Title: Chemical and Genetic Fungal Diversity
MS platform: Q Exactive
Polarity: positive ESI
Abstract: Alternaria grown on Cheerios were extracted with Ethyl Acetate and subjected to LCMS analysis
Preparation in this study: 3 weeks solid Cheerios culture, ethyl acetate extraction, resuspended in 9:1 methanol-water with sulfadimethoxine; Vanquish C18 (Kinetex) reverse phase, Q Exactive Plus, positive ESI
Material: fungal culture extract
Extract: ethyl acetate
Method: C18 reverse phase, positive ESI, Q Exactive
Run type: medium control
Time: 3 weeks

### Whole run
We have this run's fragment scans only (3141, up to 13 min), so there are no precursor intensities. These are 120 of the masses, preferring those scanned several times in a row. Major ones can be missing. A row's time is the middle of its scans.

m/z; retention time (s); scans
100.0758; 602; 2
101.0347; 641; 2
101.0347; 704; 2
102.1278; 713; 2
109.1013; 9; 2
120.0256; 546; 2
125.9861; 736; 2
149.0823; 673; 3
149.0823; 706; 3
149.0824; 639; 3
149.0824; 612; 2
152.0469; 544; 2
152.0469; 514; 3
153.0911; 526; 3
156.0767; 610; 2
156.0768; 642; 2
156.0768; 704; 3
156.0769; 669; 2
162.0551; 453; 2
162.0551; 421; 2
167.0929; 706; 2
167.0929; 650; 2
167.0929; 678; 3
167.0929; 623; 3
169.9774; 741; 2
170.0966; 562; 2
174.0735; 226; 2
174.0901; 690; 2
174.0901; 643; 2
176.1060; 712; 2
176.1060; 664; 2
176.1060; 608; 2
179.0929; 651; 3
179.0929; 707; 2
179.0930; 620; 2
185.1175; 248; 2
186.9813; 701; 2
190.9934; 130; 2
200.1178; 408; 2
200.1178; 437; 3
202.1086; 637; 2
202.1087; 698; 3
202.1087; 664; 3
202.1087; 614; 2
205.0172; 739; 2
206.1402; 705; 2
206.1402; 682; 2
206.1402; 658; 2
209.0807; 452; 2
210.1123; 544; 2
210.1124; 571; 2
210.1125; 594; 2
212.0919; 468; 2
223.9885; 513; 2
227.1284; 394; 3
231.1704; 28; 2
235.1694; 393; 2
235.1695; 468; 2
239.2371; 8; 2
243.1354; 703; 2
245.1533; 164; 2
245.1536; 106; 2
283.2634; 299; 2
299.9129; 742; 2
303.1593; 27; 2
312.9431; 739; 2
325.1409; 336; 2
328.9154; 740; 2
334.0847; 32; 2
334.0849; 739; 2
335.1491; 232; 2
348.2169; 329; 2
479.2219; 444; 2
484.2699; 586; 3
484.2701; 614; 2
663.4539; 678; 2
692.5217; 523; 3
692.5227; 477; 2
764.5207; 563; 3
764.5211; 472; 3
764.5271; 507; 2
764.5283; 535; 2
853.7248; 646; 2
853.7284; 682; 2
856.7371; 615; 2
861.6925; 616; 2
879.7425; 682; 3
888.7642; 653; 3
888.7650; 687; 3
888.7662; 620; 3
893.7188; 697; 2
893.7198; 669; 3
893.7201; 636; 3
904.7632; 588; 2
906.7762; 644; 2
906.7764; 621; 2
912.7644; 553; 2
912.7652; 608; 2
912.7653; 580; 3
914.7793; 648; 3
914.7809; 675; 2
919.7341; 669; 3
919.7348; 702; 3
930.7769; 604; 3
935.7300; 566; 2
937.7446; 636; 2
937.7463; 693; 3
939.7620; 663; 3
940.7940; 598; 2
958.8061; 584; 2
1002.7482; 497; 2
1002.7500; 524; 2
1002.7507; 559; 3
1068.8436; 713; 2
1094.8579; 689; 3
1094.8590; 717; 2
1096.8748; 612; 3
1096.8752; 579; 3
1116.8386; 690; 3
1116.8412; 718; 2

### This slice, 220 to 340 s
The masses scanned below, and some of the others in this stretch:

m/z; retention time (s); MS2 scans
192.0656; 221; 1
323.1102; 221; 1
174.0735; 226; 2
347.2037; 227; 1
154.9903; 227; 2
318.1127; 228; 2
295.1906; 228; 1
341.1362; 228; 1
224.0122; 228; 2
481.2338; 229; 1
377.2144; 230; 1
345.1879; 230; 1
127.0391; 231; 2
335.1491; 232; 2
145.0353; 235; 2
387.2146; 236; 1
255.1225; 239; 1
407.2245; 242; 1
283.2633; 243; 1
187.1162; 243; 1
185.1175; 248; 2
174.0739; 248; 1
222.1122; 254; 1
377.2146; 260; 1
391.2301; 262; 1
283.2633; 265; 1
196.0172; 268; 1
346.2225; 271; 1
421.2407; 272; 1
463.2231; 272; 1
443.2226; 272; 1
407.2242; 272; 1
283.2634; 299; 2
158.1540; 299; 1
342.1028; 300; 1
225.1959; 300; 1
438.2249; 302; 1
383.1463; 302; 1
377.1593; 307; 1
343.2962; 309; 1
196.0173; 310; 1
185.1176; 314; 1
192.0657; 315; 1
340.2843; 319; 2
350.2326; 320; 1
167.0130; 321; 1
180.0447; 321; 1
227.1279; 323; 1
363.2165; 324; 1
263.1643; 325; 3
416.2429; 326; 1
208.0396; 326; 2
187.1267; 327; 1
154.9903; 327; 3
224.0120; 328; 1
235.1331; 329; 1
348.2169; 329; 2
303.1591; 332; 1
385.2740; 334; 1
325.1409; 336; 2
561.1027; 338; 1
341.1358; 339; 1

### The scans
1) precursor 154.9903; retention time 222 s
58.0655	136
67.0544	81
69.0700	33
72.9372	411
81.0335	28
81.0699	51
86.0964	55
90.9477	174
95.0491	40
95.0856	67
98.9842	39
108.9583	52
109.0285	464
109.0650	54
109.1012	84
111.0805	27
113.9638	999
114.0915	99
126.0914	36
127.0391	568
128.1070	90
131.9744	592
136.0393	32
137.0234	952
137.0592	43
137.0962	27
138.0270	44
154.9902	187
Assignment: Probably not a sample metabolite as such: iron adduct ion, FeC4H7N2O+.

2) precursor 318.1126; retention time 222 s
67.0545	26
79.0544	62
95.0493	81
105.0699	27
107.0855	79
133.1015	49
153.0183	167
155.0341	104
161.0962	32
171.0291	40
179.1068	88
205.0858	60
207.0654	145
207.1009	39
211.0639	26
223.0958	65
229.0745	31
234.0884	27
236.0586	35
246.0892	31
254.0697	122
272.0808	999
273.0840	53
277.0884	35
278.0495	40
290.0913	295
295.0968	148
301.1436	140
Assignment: Low-mass fragments fit 155.0341 C7H7O4+, 107.0855 C8H11+, 95.0493 C6H7O+, 79.0544 C6H7+.

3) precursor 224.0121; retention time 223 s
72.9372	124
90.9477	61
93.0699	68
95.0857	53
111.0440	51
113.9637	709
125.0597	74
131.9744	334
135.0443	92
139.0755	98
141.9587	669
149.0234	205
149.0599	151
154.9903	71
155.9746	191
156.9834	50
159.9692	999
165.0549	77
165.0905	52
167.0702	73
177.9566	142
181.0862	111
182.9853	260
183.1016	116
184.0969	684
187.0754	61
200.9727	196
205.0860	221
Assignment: Probably not a sample metabolite as such: iron adduct ion, FeC7H10N3O2+.

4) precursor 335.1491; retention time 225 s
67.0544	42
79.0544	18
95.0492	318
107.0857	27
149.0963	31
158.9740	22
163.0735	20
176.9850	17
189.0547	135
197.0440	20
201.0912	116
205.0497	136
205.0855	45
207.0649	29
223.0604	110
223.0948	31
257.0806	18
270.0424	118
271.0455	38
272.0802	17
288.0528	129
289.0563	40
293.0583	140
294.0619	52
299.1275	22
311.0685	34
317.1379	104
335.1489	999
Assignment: Likely formula C18H22O6 ([M+H]+, ion C18H23O6+).

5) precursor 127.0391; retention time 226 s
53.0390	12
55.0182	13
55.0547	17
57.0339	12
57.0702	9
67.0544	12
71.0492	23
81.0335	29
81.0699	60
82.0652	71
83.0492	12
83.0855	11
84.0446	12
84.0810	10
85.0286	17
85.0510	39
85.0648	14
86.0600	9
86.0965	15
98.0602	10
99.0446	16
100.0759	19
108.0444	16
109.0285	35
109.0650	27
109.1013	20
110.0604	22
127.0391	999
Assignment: Mass differences fit H2O to 109.0285, CO to 99.0446, C2H2O to 85.0286, CH2O2 to 81.0335. Low-mass fragments fit 109.0285 C6H5O2+, 85.0286 C4H5O2+, 81.0335 C5H5O+, 71.0492 C4H7O+, 55.0547 C4H7+.

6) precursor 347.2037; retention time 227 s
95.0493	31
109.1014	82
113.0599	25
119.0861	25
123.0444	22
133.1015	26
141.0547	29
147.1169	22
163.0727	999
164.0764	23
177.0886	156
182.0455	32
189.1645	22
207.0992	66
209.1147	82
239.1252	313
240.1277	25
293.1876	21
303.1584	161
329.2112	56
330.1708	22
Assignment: [M+H]+ of C13H26N6O5; best candidate, uncertain: COCNc1nc(N(COC)COC)nc(N(COC)COC)n1.
Ranked candidates for C13H26N6O5 [M+H]+: COCNc1nc(N(COC)COC)nc(N(COC)COC)n1, p=0.66; none of these, p=0.34

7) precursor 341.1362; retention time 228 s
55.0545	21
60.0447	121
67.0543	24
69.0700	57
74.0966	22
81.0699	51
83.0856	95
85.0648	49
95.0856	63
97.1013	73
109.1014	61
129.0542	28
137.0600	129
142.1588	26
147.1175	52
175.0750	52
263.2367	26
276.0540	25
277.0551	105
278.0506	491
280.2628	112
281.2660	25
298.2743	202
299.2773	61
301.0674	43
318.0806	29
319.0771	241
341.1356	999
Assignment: Best ion formula, uncertain: C18H22NaO5+.

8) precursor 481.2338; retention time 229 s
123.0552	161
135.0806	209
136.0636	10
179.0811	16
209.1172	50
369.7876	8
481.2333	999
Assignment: Likely formula C27H32N2O6 ([M+H]+, ion C27H33N2O6+).

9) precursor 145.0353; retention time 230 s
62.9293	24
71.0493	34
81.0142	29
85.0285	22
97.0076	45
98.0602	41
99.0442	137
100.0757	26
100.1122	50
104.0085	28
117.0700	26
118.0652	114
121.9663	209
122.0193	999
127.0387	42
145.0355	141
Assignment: Low-mass fragments fit 99.0442 C5H7O2+.

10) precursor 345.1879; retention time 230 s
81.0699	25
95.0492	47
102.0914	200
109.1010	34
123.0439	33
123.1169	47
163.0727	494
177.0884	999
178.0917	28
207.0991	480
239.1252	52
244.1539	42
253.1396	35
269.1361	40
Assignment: Low-mass fragments fit 102.0914 C5H12NO+.

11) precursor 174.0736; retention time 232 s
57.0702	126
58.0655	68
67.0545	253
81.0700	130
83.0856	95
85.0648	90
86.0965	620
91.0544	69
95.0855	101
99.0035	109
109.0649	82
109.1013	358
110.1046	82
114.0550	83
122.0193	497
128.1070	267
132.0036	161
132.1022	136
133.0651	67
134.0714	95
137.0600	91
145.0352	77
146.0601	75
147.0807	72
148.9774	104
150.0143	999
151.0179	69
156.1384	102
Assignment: Low-mass fragments fit 58.0655 C3H8N+.

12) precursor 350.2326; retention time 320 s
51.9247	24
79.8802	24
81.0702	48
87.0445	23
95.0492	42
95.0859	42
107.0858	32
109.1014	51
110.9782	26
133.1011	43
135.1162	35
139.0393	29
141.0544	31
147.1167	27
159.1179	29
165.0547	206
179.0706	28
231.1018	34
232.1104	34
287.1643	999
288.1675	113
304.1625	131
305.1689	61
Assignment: Best ion formula, uncertain: C20H32NO4+. Another ion of the same compound would help confirm this.

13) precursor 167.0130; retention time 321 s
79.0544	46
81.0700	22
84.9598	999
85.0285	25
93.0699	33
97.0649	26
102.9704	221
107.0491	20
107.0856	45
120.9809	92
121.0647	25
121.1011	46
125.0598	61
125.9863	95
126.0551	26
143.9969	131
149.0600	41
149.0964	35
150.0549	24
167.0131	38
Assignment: Likely inorganic or metal-containing ion.

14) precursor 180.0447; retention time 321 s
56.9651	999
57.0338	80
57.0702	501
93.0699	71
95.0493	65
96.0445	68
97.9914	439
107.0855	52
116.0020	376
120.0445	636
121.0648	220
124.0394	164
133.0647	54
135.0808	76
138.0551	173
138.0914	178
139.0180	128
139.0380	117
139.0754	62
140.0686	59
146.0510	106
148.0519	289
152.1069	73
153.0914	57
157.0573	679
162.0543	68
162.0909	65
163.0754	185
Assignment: Probably not a sample metabolite as such: calcium adduct ion, CaC6H10N3O+. A better scan would help confirm this.

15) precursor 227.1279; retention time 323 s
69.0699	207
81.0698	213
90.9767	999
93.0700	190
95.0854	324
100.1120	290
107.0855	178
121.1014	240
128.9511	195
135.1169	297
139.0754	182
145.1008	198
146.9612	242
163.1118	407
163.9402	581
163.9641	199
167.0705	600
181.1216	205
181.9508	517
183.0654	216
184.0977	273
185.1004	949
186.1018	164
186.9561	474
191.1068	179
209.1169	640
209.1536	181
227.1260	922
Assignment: Mass differences fit H2O to 209.1169, CH2O2 + H2O to 163.1118, C5H8O4 to 95.0854, C6H10O4 to 81.0698. Low-mass fragments fit 167.0705 C9H11O3+, 163.1118 C11H15O+, 135.1169 C10H15+, 121.1014 C9H13+, 95.0854 C7H11+.

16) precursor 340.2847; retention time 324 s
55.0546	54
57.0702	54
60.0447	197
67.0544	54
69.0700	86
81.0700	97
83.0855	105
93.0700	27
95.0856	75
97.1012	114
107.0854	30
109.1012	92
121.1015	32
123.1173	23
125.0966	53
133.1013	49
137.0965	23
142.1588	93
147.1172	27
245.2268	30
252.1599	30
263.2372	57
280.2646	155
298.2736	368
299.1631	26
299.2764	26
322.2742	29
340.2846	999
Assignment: Likely formula C20H37NO3 ([M+H]+, ion C20H38NO3+).

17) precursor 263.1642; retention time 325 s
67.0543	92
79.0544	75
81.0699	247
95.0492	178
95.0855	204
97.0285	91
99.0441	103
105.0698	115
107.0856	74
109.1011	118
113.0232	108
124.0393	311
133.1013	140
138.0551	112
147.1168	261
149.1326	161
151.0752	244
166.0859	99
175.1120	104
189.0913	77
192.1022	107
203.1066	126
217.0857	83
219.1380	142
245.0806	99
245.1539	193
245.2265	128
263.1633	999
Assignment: Ion formula C16H23O3+; adduct and structure open.
Ranked candidates for C16H24O4 [M+H-H2O]+: CC1CCCC=CC2CC(O)CC2C(O)C=CC(=O)O1, p=0.28; none of these, p=0.72

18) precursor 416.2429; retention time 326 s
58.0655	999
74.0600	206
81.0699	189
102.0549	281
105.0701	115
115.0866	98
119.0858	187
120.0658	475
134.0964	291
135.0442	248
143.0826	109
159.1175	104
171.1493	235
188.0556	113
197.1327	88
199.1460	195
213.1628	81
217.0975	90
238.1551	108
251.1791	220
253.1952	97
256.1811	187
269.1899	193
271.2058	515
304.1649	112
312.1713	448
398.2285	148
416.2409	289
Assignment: Likely formula C24H33NO5 ([M+H]+, ion C24H34NO5+). A better scan would help confirm this.

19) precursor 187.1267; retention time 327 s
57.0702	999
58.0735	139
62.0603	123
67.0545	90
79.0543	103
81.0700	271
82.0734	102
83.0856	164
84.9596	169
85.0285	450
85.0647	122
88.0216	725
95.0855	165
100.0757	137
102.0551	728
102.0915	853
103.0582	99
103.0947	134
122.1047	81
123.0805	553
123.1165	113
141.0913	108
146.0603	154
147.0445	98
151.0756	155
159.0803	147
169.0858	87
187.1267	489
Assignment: Best ion formula, uncertain: C9H19N2S+. This spectrum alone may not be enough to confirm it. Much of the strong signal is not assigned to this ion.

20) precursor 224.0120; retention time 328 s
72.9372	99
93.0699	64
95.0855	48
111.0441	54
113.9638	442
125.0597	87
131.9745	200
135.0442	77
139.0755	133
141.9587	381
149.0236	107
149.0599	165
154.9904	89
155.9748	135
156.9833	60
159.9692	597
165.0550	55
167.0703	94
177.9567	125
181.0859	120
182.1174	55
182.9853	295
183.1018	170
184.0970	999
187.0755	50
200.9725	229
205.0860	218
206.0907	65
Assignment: Probably not a sample metabolite as such: iron adduct ion, FeC7H10N3O2+.

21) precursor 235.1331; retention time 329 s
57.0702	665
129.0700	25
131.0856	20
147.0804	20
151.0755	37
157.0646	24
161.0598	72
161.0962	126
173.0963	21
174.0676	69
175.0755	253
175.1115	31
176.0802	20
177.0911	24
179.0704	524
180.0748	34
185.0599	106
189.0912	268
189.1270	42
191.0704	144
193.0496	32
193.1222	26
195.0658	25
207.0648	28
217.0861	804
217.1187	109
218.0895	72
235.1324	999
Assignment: Ion formula C14H19O3+; adduct and structure open.
Ranked candidates for C14H18O3 [M+H]+: Stiripentol, CC(C)(C)C(O)C=Cc1ccc2c(c1)OCO2, p=0.15; none of these, p=0.85

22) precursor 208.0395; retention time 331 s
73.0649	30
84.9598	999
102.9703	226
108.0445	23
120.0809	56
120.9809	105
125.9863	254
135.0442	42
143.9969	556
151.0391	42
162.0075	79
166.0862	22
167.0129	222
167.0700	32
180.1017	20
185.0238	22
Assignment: Probably not a sample metabolite as such: calcium adduct ion, CaC7H10N3O2+.

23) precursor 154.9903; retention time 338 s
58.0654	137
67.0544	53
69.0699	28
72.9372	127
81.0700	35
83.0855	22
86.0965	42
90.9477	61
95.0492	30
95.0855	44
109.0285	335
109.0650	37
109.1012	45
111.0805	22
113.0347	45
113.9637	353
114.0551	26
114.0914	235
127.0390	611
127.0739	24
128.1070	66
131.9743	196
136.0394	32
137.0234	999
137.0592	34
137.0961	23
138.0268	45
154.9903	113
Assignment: Probably not a sample metabolite as such: iron adduct ion, FeC4H7N2O+. A better scan would help confirm this.

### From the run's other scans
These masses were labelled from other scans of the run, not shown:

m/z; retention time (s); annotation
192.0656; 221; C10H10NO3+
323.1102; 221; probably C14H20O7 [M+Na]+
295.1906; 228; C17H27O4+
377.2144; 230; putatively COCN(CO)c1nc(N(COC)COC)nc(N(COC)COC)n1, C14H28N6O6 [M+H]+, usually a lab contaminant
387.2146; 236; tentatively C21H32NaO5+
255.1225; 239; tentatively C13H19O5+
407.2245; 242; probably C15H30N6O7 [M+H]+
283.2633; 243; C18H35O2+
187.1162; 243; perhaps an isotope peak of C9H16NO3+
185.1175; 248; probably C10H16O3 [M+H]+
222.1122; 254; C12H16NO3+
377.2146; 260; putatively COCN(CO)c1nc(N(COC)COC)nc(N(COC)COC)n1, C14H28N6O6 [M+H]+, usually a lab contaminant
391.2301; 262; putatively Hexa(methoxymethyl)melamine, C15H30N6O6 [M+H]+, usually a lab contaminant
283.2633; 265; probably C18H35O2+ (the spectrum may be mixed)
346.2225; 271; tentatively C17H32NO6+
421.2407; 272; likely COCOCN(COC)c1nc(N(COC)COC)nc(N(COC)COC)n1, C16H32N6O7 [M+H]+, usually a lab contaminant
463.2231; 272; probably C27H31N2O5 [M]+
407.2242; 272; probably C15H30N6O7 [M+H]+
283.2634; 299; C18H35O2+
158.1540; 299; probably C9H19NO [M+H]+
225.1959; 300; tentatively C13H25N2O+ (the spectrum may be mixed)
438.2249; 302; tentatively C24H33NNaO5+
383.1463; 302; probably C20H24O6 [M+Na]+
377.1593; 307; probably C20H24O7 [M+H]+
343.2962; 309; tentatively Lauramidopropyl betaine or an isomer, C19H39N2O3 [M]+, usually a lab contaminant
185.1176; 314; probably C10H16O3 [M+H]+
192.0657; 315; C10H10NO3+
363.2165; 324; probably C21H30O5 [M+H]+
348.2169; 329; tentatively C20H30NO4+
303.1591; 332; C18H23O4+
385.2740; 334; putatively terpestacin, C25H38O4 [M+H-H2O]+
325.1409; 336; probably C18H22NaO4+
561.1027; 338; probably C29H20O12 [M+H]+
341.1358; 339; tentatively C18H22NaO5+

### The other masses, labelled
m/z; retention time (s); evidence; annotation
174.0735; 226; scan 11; no label
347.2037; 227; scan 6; tentatively COCNc1nc(N(COC)COC)nc(N(COC)COC)n1, C13H26N6O5 [M+H]+, usually a lab contaminant
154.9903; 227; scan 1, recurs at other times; probably an iron adduct ion (perhaps background, or a peak's tail)
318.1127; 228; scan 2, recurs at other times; no label (perhaps background, or a peak's tail)
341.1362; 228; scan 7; tentatively C18H22NaO5+
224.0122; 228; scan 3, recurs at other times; probably an iron adduct ion (perhaps background, or a peak's tail)
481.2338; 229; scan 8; probably C27H32N2O6 [M+H]+
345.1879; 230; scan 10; no label
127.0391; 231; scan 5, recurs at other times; no label (perhaps background, or a peak's tail)
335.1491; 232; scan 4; probably C18H22O6 [M+H]+
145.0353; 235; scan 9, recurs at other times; no label (perhaps background, or a peak's tail)
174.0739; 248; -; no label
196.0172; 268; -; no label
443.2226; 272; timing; probably [M+Na]+ of the molecule that gives 421.2407 (likely COCOCN(COC)c1nc(N(COC)COC)nc(N(COC)COC)n1), usually a lab contaminant
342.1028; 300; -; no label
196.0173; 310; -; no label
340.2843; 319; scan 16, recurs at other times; probably C20H37NO3 [M+H]+ (perhaps background, or a peak's tail)
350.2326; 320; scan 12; tentatively C20H32NO4+
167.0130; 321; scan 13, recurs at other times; probably an inorganic or metal-containing ion (perhaps background, or a peak's tail)
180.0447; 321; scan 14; probably a calcium adduct ion
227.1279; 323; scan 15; no label
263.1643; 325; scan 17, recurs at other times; C16H23O3+ (perhaps background, or a peak's tail)
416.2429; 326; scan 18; probably C24H33NO5 [M+H]+
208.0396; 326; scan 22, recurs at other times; probably a calcium adduct ion (perhaps background, or a peak's tail)
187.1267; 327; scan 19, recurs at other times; tentatively C9H19N2S+ (the spectrum may be mixed) (perhaps background, or a peak's tail)
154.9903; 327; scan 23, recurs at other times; probably an iron adduct ion (perhaps background, or a peak's tail)
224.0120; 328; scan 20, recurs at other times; probably an iron adduct ion (perhaps background, or a peak's tail)
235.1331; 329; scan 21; C14H19O3+

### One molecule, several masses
- At 272 s, 2 masses probably come from one molecule, likely COCOCN(COC)c1nc(N(COC)COC)nc(N(COC)COC)n1 (C16H32N6O7), usually a lab contaminant: 421.2407 [M+H]+ and 443.2226 [M+Na]+.